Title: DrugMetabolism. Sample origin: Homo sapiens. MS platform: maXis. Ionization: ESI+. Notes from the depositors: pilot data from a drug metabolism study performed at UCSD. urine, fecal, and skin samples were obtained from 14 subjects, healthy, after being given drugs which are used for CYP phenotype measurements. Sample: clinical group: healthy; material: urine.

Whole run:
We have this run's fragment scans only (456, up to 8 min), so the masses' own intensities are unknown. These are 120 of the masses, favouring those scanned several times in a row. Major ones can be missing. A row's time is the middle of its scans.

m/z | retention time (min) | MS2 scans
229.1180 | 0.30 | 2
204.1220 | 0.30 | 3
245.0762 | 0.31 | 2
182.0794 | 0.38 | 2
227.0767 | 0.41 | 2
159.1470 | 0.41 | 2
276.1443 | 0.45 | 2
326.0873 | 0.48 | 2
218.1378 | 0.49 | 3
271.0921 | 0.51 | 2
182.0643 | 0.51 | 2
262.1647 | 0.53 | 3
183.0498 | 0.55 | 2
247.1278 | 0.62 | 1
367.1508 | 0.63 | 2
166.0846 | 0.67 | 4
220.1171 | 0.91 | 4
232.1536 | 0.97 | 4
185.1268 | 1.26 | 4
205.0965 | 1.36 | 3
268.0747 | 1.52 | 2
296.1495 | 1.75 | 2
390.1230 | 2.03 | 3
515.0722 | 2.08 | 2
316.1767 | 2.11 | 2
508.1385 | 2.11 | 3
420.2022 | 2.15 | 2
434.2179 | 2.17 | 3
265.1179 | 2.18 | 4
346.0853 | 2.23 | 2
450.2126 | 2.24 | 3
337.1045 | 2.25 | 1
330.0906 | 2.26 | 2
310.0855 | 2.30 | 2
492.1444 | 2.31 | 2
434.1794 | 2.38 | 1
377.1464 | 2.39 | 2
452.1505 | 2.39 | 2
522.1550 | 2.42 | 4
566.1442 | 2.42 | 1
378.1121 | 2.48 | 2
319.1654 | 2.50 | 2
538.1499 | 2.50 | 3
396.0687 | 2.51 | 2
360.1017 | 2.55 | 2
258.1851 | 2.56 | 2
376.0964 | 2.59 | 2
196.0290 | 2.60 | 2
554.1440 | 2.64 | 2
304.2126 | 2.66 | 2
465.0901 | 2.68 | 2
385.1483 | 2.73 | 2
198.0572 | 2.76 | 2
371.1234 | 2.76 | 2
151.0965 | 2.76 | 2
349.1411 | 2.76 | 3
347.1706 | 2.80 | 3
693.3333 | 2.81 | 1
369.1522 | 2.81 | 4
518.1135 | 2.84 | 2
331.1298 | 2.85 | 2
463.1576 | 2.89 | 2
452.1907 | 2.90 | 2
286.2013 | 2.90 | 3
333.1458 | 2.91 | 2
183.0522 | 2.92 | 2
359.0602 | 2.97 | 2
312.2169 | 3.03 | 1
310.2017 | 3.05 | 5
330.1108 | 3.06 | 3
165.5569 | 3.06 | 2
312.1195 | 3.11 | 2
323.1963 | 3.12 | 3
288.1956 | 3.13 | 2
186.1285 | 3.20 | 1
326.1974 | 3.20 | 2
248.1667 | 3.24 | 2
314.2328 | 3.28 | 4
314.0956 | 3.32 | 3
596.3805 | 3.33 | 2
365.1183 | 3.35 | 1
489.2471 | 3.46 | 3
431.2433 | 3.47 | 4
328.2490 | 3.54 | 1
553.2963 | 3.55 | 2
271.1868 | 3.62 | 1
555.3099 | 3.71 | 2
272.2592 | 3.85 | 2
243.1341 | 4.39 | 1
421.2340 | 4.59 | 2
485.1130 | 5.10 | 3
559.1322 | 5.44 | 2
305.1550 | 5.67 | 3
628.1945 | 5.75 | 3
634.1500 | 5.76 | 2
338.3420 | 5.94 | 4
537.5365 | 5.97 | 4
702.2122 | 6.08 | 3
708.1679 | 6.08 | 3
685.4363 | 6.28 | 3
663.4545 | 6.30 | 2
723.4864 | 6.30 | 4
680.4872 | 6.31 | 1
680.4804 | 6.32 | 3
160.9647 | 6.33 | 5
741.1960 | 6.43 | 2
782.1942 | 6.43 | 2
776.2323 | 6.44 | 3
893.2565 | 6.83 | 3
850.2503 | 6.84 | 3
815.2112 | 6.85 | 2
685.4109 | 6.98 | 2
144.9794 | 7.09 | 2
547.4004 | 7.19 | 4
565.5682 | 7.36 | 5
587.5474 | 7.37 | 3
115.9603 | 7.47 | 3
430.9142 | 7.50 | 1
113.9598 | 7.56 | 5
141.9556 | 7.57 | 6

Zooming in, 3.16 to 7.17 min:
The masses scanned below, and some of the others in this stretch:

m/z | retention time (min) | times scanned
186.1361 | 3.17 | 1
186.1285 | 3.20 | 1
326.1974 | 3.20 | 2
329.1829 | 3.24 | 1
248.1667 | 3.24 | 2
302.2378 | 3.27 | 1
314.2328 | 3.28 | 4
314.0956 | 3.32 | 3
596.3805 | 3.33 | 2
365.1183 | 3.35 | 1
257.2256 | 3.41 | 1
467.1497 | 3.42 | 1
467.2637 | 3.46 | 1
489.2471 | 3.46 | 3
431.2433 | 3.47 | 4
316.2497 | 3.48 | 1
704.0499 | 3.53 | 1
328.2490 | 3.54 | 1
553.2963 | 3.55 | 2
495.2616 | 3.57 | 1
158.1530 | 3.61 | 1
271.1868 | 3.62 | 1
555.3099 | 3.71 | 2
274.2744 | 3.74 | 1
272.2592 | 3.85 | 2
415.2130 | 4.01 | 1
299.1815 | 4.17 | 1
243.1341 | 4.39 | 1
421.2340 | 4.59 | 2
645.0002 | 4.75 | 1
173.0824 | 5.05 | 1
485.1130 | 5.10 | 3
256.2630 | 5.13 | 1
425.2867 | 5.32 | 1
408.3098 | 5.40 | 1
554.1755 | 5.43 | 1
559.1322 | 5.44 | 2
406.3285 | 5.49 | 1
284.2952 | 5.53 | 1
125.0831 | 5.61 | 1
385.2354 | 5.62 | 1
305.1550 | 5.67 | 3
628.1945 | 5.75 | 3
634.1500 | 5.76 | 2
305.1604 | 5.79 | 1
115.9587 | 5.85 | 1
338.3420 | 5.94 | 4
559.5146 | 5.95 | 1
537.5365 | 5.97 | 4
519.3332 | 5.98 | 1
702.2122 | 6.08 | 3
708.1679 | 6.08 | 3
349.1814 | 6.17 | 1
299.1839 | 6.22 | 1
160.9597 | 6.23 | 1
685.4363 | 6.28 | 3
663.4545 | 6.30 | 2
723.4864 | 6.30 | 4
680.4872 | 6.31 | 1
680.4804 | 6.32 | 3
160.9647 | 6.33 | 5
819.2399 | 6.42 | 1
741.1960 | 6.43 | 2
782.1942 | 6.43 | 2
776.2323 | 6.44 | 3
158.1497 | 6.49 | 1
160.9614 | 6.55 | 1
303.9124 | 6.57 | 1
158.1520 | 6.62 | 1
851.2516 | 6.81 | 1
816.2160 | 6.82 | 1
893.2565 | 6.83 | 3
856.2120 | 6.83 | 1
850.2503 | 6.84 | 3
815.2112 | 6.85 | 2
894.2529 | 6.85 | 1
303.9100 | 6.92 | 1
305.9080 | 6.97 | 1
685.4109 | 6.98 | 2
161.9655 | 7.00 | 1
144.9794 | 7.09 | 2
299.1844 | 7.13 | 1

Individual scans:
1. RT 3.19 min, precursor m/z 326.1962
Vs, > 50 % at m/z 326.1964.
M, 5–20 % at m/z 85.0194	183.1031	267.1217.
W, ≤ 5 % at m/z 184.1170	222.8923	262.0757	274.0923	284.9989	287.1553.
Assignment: Best ion formula, uncertain: C17H28NO5+. A better scan would help confirm this.

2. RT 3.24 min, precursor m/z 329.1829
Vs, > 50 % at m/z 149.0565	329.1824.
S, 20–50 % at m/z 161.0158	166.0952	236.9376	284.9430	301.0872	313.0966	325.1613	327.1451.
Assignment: Best ion formula, uncertain: C17H26N2NaO3+. Another ion of the same compound would help confirm this.

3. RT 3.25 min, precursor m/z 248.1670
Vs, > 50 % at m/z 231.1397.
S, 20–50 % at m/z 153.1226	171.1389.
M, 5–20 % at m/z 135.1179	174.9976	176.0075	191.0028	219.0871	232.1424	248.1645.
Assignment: Best ion formula, uncertain: C12H26NO2S+. Another ion of the same compound would help confirm this.
Fragment ions: 248.1645 = C12H26NO2S+ precursor; 231.1397 = C12H23O2S+ loss of NH3; 171.1389 = C10H19O2+ loss of C2H7NS; 135.1179 = C10H15+

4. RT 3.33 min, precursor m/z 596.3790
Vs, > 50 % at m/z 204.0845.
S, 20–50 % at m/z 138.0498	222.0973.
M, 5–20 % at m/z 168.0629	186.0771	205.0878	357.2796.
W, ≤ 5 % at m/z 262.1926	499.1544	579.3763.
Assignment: C32H54NO9+; most likely C32H53NO9 as [M+H]+. No structure assigned. Class: Steroids and steroid derivatives.
Fragment ions: 357.2796 = C24H37O2+; 222.0973 = C8H16NO6+; 204.0845 = C8H14NO5+; 186.0771 = C8H12NO4+
Chance of each structure for C32H53NO9 [M+H]+: CC(=O)NC1C(OC2CC3C4CCC(C(C)CCC(=O)O)C4(C)CCC3C3(C)CCC(O)CC23)OC(CO)C(O)C1O (17%); CC(=O)NC1C(OC2CCC3(C)C(CCC4C3CC(O)C3(C)C(C(C)CCC(=O)O)CCC43)C2)OC(CO)C(O)C1O (17%); CC(=O)NC1C(OC2CCC3(C)C(C2)CC(O)C2C3CCC3(C)C(C(C)CCC(=O)O)CCC23)OC(CO)C(O)C1O (10%); CC(=O)NC1C(OC2CCC3(C)C(C2)C(O)CC2C4CCC(C(C)CCC(=O)O)C4(C)CCC23)OC(CO)C(O)C1O (8%); CC(=O)NC1C(OC2CC3CC(O)CCC3(C)C3CCC4(C)C(C(C)CCC(=O)O)CCC4C23)OC(CO)C(O)C1O (7%); something else (41%)

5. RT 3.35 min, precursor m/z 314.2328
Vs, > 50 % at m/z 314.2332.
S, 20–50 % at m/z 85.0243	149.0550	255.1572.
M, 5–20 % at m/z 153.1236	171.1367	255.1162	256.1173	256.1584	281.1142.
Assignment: Best ion formula, uncertain: C17H32NO4+.

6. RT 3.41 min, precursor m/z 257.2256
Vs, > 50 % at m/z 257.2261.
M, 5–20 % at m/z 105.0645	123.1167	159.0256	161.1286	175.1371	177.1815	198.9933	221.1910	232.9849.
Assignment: Best ion formula, uncertain: C19H29+. A better scan would help confirm this.

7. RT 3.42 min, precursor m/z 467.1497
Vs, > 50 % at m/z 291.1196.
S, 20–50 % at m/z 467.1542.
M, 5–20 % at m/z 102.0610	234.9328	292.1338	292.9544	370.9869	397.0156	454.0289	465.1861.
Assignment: C20H28NaO11+; most likely C20H28O11 as [M+Na]+. No structure assigned. A better scan would help confirm this.
Fragment ions: 467.1542 = C20H28NaO11+ precursor; 291.1196 = C14H20NaO5+ loss of C6H8O6
Chance of each structure for C20H28O11 [M+Na]+: CC12CCC(C(=O)OC3OC(C(=O)O)C(O)C(O)C3O)C(CCC(=O)O)C1CCC2=O (13%); something else (87%)

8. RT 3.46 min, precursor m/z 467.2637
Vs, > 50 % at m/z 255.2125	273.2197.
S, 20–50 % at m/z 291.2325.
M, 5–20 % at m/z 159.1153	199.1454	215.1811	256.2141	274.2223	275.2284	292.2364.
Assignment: Best ion formula, uncertain: C25H39O8+. Another ion of the same compound would help confirm this.

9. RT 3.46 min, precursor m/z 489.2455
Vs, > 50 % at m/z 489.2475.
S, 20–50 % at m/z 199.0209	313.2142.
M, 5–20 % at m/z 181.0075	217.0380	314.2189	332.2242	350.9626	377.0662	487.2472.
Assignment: Best ion formula, uncertain: C25H38NaO8+.

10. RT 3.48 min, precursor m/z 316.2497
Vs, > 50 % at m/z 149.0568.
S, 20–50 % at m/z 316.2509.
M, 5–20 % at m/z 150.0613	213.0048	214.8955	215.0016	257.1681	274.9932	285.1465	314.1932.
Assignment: The ion is C17H34NO4+. A better scan would help confirm this. Much of the strong signal is not assigned to this ion.

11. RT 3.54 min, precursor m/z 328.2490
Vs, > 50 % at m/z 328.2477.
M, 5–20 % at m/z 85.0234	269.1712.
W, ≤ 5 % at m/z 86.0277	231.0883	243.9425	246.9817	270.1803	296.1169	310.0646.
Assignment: Best ion formula, uncertain: C18H34NO4+.
Fragment ions: 328.2477 = C18H34NO4+ precursor; 269.1712 = C15H25O4+ loss of C3H9N

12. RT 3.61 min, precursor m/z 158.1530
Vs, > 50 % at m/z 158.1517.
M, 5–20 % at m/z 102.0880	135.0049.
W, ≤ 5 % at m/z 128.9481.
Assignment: Best ion formula, uncertain: C9H20NO+. A better scan would help confirm this.

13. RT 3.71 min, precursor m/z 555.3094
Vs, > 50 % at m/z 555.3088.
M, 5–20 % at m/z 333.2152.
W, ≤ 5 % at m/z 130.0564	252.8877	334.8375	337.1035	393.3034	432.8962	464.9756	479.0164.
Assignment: Best ion formula, uncertain: C27H48NaO10+. Another ion of the same compound would help confirm this.

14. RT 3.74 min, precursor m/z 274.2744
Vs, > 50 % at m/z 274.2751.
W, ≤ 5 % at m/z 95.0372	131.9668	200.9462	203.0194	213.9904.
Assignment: Best ion formula, uncertain: C16H36NO2+.

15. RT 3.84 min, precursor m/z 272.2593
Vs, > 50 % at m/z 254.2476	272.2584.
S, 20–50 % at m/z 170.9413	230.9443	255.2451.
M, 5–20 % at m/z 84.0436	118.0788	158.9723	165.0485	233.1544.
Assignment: Best ion formula, uncertain: C16H34NO2+.

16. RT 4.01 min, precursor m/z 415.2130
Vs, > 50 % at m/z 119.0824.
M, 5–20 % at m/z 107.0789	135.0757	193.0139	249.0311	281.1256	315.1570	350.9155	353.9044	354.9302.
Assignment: Best ion formula, uncertain: C24H31O6+. Much of the strong signal is not assigned to this ion.

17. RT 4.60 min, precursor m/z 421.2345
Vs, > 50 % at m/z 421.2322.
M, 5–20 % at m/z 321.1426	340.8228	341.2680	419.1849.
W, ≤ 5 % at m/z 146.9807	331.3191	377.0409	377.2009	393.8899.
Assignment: Best ion formula, uncertain: C18H39NaO7P+. A better scan would help confirm this.

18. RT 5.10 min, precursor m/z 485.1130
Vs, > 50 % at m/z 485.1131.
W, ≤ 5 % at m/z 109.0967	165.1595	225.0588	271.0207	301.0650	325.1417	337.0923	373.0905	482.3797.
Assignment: Best ion formula, uncertain: C23H21F3N2NaO3S+. Another ion of the same compound would help confirm this.

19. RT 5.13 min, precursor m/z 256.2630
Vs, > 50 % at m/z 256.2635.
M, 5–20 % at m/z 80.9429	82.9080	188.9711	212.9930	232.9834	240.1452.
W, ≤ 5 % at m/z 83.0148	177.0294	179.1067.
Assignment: Best ion formula, uncertain: C16H34NO+. A better scan would help confirm this.

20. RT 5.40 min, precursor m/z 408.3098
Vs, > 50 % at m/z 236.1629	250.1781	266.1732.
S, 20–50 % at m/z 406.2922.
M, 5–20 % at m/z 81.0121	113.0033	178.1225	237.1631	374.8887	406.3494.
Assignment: Best ion formula, uncertain: C24H42NO4+.
Fragment ions: 266.1732 = C15H24NO3+ loss of C9H18O; 250.1781 = C15H24NO2+ loss of C9H18O2; 236.1629 = C14H22NO2+ loss of C10H20O2; 178.1225 = C11H16NO+

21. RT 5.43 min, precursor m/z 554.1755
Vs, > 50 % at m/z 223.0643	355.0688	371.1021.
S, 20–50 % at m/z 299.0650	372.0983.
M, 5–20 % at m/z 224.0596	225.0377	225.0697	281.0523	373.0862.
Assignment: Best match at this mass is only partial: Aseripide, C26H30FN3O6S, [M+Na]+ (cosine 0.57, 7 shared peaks).

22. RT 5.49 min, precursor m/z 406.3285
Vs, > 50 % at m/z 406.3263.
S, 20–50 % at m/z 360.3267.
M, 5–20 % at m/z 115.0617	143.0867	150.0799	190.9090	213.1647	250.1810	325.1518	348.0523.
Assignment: Best ion formula, uncertain: C25H44NO3+. A better scan would help confirm this.

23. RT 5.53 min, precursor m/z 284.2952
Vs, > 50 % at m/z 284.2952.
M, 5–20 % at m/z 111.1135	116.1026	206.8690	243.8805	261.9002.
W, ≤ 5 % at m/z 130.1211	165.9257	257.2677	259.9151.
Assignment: Best ion formula, uncertain: C18H38NO+.

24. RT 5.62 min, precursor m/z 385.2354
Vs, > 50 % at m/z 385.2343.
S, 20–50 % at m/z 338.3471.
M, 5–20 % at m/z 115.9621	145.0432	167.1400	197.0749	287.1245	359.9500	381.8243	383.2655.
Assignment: The ion is C22H34NaO4+. Another ion of the same compound would help confirm this.

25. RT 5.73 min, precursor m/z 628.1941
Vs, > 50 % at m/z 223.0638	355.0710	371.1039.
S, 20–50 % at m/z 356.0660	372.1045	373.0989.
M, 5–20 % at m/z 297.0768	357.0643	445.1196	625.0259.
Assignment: Likely siloxane background ion.

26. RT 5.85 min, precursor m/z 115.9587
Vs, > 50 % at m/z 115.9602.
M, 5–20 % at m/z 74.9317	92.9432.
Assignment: Likely inorganic or metal-containing ion.

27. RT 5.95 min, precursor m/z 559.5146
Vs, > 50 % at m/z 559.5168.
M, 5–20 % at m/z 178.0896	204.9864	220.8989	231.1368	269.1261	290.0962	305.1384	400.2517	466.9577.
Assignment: The ion is C34H68N2NaO2+. Another ion of the same compound would help confirm this.

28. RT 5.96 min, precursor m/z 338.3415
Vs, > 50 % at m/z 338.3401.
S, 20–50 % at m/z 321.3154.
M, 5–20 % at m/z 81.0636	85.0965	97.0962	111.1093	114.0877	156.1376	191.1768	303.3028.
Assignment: Likely the lipid FA 22:1 amide (C22H43NO, [M+H]+).

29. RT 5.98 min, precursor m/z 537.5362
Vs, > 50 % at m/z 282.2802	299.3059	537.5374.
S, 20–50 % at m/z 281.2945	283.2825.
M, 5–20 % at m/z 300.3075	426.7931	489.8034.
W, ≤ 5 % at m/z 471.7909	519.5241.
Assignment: Tentatively N-[2-(hexadecanoylamino)ethyl]hexadecanamide, CCCCCCCCCCCCCCCC(=O)NCCNC(=O)CCCCCCCCCCCCCCC or a related isomer (C34H68N2O2, [M+H]+). Class: Fatty Acyls.
Fragment ions: 537.5374 = C34H69N2O2+ precursor; 519.5241 = C34H67N2O+ loss of H2O; 299.3059 = C18H39N2O+; 282.2802 = C18H36NO+; 281.2945 = C18H37N2+

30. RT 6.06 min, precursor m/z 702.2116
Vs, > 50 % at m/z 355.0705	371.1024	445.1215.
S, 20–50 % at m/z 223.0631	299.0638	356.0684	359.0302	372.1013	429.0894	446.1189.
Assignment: Likely siloxane background ion.

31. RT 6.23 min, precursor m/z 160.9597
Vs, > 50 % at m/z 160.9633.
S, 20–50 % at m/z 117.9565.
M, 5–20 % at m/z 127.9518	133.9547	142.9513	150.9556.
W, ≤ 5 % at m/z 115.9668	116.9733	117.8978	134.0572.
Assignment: Likely inorganic or metal-containing ion. A better scan would help confirm this.

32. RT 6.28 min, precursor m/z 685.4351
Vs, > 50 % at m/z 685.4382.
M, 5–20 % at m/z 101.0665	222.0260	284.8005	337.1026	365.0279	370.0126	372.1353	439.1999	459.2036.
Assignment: The ion is C42H63NaO4P+. Another ion of the same compound would help confirm this.

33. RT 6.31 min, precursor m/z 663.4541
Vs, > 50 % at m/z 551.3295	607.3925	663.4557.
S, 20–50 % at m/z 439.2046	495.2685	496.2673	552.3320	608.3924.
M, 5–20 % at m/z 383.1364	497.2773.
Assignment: Level 2: Tris(2,4-di-tert-butylphenyl)phosphate | C42H63O4P | [M+H]+ | c1cc(C(C)(C)C)cc(C(C)(C)C)c1OP(=O)(Oc1ccc(C(C)(C)C)cc1C(C)(C)C)Oc1ccc(C(C)(C)C)cc1C(C)(C)C. Class: Organic acids and derivatives / Organic phosphoric acids and derivatives.
Fragment ions: 663.4557 = C42H64O4P+ precursor; 607.3925 = C38H56O4P+ loss of C4H8; 551.3295 = C34H48O4P+ loss of C8H16; 497.2773 = C30H42O4P+ loss of C12H22; 495.2685 = C30H40O4P+ loss of C12H24; 439.2046 = C26H32O4P+; 383.1364 = C22H24O4P+

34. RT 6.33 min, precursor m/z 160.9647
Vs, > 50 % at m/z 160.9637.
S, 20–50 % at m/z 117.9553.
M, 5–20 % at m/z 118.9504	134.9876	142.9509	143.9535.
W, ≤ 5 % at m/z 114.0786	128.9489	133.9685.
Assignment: Likely inorganic or metal-containing ion. A better scan would help confirm this.

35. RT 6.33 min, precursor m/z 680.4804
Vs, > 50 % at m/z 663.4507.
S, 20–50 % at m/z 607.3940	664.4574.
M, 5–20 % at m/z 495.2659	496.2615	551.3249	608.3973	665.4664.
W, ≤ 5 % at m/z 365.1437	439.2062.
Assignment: Appears at about the same time as scan 33, and the two masses fit one molecule, C42H63O4P, as [M+H]+ there and [M+NH4]+ here. [M+NH4]+ of C42H63O4P; best candidate, uncertain: Tris(2,4-di-tert-butylphenyl)phosphate, CC(C)(C)c1ccc(OP(=O)(Oc2ccc(C(C)(C)C)cc2C(C)(C)C)Oc2ccc(C(C)(C)C)cc2C(C)(C)C)c(C(C)(C)C)c1.
Fragment ions: 663.4507 = C42H64O4P+ loss of NH3; 607.3940 = C38H56O4P+ loss of C4H11N; 551.3249 = C34H48O4P+ loss of C8H19N; 496.2615 = C29H39NO4P+ loss of C13H28; 495.2659 = C30H40O4P+ loss of C12H27N
Chance of each structure for C42H63O4P [M+NH4]+: Tris(2,4-di-tert-butylphenyl)phosphate, CC(C)(C)c1ccc(OP(=O)(Oc2ccc(C(C)(C)C)cc2C(C)(C)C)Oc2ccc(C(C)(C)C)cc2C(C)(C)C)c(C(C)(C)C)c1 (64%); something else (36%)

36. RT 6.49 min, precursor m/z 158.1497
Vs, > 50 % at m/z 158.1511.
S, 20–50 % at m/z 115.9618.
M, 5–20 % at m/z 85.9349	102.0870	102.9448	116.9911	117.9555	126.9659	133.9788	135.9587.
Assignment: Likely inorganic or metal-containing ion. A better scan would help confirm this.

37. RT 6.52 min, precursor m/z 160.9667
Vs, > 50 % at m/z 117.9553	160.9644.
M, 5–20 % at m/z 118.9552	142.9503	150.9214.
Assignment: Likely inorganic or metal-containing ion.

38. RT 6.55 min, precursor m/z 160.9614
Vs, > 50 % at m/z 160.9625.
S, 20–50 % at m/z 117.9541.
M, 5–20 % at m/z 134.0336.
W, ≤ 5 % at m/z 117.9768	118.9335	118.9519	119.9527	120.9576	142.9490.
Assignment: Likely inorganic or metal-containing ion. A better scan would help confirm this.

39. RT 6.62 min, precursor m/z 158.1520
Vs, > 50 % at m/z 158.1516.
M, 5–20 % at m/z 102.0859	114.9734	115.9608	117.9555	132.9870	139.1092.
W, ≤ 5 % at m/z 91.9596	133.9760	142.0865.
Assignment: Likely inorganic or metal-containing ion. A better scan would help confirm this.

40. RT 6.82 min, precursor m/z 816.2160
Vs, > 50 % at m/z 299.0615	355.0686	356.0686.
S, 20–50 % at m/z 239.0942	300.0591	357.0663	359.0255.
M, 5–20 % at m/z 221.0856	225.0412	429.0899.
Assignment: Likely siloxane background ion. A better scan would help confirm this.

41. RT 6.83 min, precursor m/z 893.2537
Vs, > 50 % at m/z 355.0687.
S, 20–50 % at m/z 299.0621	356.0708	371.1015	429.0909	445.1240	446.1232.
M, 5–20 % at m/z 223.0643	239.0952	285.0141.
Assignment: Likely siloxane background ion. A better scan would help confirm this.

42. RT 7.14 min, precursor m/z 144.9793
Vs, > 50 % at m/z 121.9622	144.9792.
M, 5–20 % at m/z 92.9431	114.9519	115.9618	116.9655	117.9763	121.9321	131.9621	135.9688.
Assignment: Likely inorganic or metal-containing ion. A better scan would help confirm this.

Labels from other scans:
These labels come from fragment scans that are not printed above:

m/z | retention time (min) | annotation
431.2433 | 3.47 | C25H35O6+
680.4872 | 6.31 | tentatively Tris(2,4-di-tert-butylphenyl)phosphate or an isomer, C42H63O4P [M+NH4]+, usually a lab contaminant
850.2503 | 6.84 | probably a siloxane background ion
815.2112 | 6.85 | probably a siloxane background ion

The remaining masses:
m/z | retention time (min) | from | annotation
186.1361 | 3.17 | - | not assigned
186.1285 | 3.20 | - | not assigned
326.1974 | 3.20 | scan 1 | tentatively C17H28NO5+
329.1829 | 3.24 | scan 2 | tentatively C17H26N2NaO3+
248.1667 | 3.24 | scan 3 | tentatively C12H26NO2S+
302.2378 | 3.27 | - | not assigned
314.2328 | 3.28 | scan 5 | tentatively C17H32NO4+
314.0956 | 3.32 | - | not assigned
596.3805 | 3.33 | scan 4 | probably C32H53NO9 [M+H]+
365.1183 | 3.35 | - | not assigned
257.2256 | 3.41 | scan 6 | tentatively C19H29+
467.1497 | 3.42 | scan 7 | probably C20H28O11 [M+Na]+
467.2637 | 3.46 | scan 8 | tentatively C25H39O8+
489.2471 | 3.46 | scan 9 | tentatively C25H38NaO8+
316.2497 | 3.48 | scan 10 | probably C17H34NO4+ (the spectrum may be mixed)
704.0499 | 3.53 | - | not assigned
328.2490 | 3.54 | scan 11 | tentatively C18H34NO4+
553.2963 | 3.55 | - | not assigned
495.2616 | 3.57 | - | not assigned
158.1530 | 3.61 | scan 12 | tentatively C9H20NO+
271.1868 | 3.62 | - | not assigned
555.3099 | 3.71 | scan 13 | tentatively C27H48NaO10+
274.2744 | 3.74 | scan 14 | tentatively C16H36NO2+
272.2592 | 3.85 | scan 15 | tentatively C16H34NO2+
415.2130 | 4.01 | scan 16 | tentatively C24H31O6+ (the spectrum may be mixed)
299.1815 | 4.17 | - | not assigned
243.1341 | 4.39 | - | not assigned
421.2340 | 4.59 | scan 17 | tentatively C18H39NaO7P+
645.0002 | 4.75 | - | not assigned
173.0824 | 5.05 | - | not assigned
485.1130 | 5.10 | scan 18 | tentatively C23H21F3N2NaO3S+
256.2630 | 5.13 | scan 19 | tentatively C16H34NO+
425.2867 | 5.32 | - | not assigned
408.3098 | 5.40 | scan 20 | tentatively C24H42NO4+
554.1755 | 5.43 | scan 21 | not assigned
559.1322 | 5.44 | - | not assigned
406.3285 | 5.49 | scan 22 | tentatively C25H44NO3+
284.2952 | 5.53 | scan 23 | tentatively C18H38NO+
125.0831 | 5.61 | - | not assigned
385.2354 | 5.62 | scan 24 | probably C22H34NaO4+
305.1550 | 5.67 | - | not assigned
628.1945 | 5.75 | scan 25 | probably a siloxane background ion
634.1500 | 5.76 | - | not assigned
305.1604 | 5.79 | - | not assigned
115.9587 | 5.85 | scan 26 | probably an inorganic or metal-containing ion
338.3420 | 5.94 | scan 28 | likely FA 22:1 amide, C22H43NO [M+H]+, usually a lab contaminant
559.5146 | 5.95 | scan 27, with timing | probably [M+Na]+ of the molecule that gives 537.5365 (tentatively N-[2-(hexadecanoylamino)ethyl]hexadecanamide or an isomer), usually a lab contaminant
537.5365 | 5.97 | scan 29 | tentatively N-[2-(hexadecanoylamino)ethyl]hexadecanamide or an isomer, C34H68N2O2 [M+H]+, usually a lab contaminant
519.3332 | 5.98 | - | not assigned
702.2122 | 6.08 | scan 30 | probably a siloxane background ion
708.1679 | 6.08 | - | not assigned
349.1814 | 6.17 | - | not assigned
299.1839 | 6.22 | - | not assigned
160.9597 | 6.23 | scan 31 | probably an inorganic or metal-containing ion
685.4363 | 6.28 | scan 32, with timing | probably [M+Na]+ of the molecule that gives 663.4545 (putatively Tris(2,4-di-tert-butylphenyl)phosphate), usually a lab contaminant
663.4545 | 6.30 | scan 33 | putatively Tris(2,4-di-tert-butylphenyl)phosphate, C42H63O4P [M+H]+, usually a lab contaminant
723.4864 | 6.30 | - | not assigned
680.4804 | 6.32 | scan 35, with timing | probably [M+NH4]+ of the molecule that gives 663.4545 (putatively Tris(2,4-di-tert-butylphenyl)phosphate), usually a lab contaminant
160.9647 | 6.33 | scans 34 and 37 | probably an inorganic or metal-containing ion
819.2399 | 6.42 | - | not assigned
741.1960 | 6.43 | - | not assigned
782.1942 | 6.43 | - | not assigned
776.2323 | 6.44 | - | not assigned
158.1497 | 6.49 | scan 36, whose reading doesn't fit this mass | not assigned
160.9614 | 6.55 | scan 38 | probably an inorganic or metal-containing ion
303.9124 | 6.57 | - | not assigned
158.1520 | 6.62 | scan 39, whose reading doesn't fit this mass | not assigned
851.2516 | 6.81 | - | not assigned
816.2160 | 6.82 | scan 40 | probably a siloxane background ion
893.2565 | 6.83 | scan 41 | probably a siloxane background ion
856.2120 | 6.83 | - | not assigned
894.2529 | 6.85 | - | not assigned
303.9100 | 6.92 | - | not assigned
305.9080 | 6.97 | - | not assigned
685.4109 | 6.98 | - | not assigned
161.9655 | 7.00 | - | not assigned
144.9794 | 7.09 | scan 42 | probably an inorganic or metal-containing ion
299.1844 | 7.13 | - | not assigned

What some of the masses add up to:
- At 5.97 min, 2 masses probably come from one molecule, tentatively N-[2-(hexadecanoylamino)ethyl]hexadecanamide or an isomer (C34H68N2O2), usually a lab contaminant: 537.5365 [M+H]+ and 559.5146 [M+Na]+.
- At 6.30 min, 3 masses probably come from one molecule, putatively Tris(2,4-di-tert-butylphenyl)phosphate (C42H63O4P), usually a lab contaminant: 663.4545 [M+H]+, 685.4363 [M+Na]+ and 680.4804 [M+NH4]+.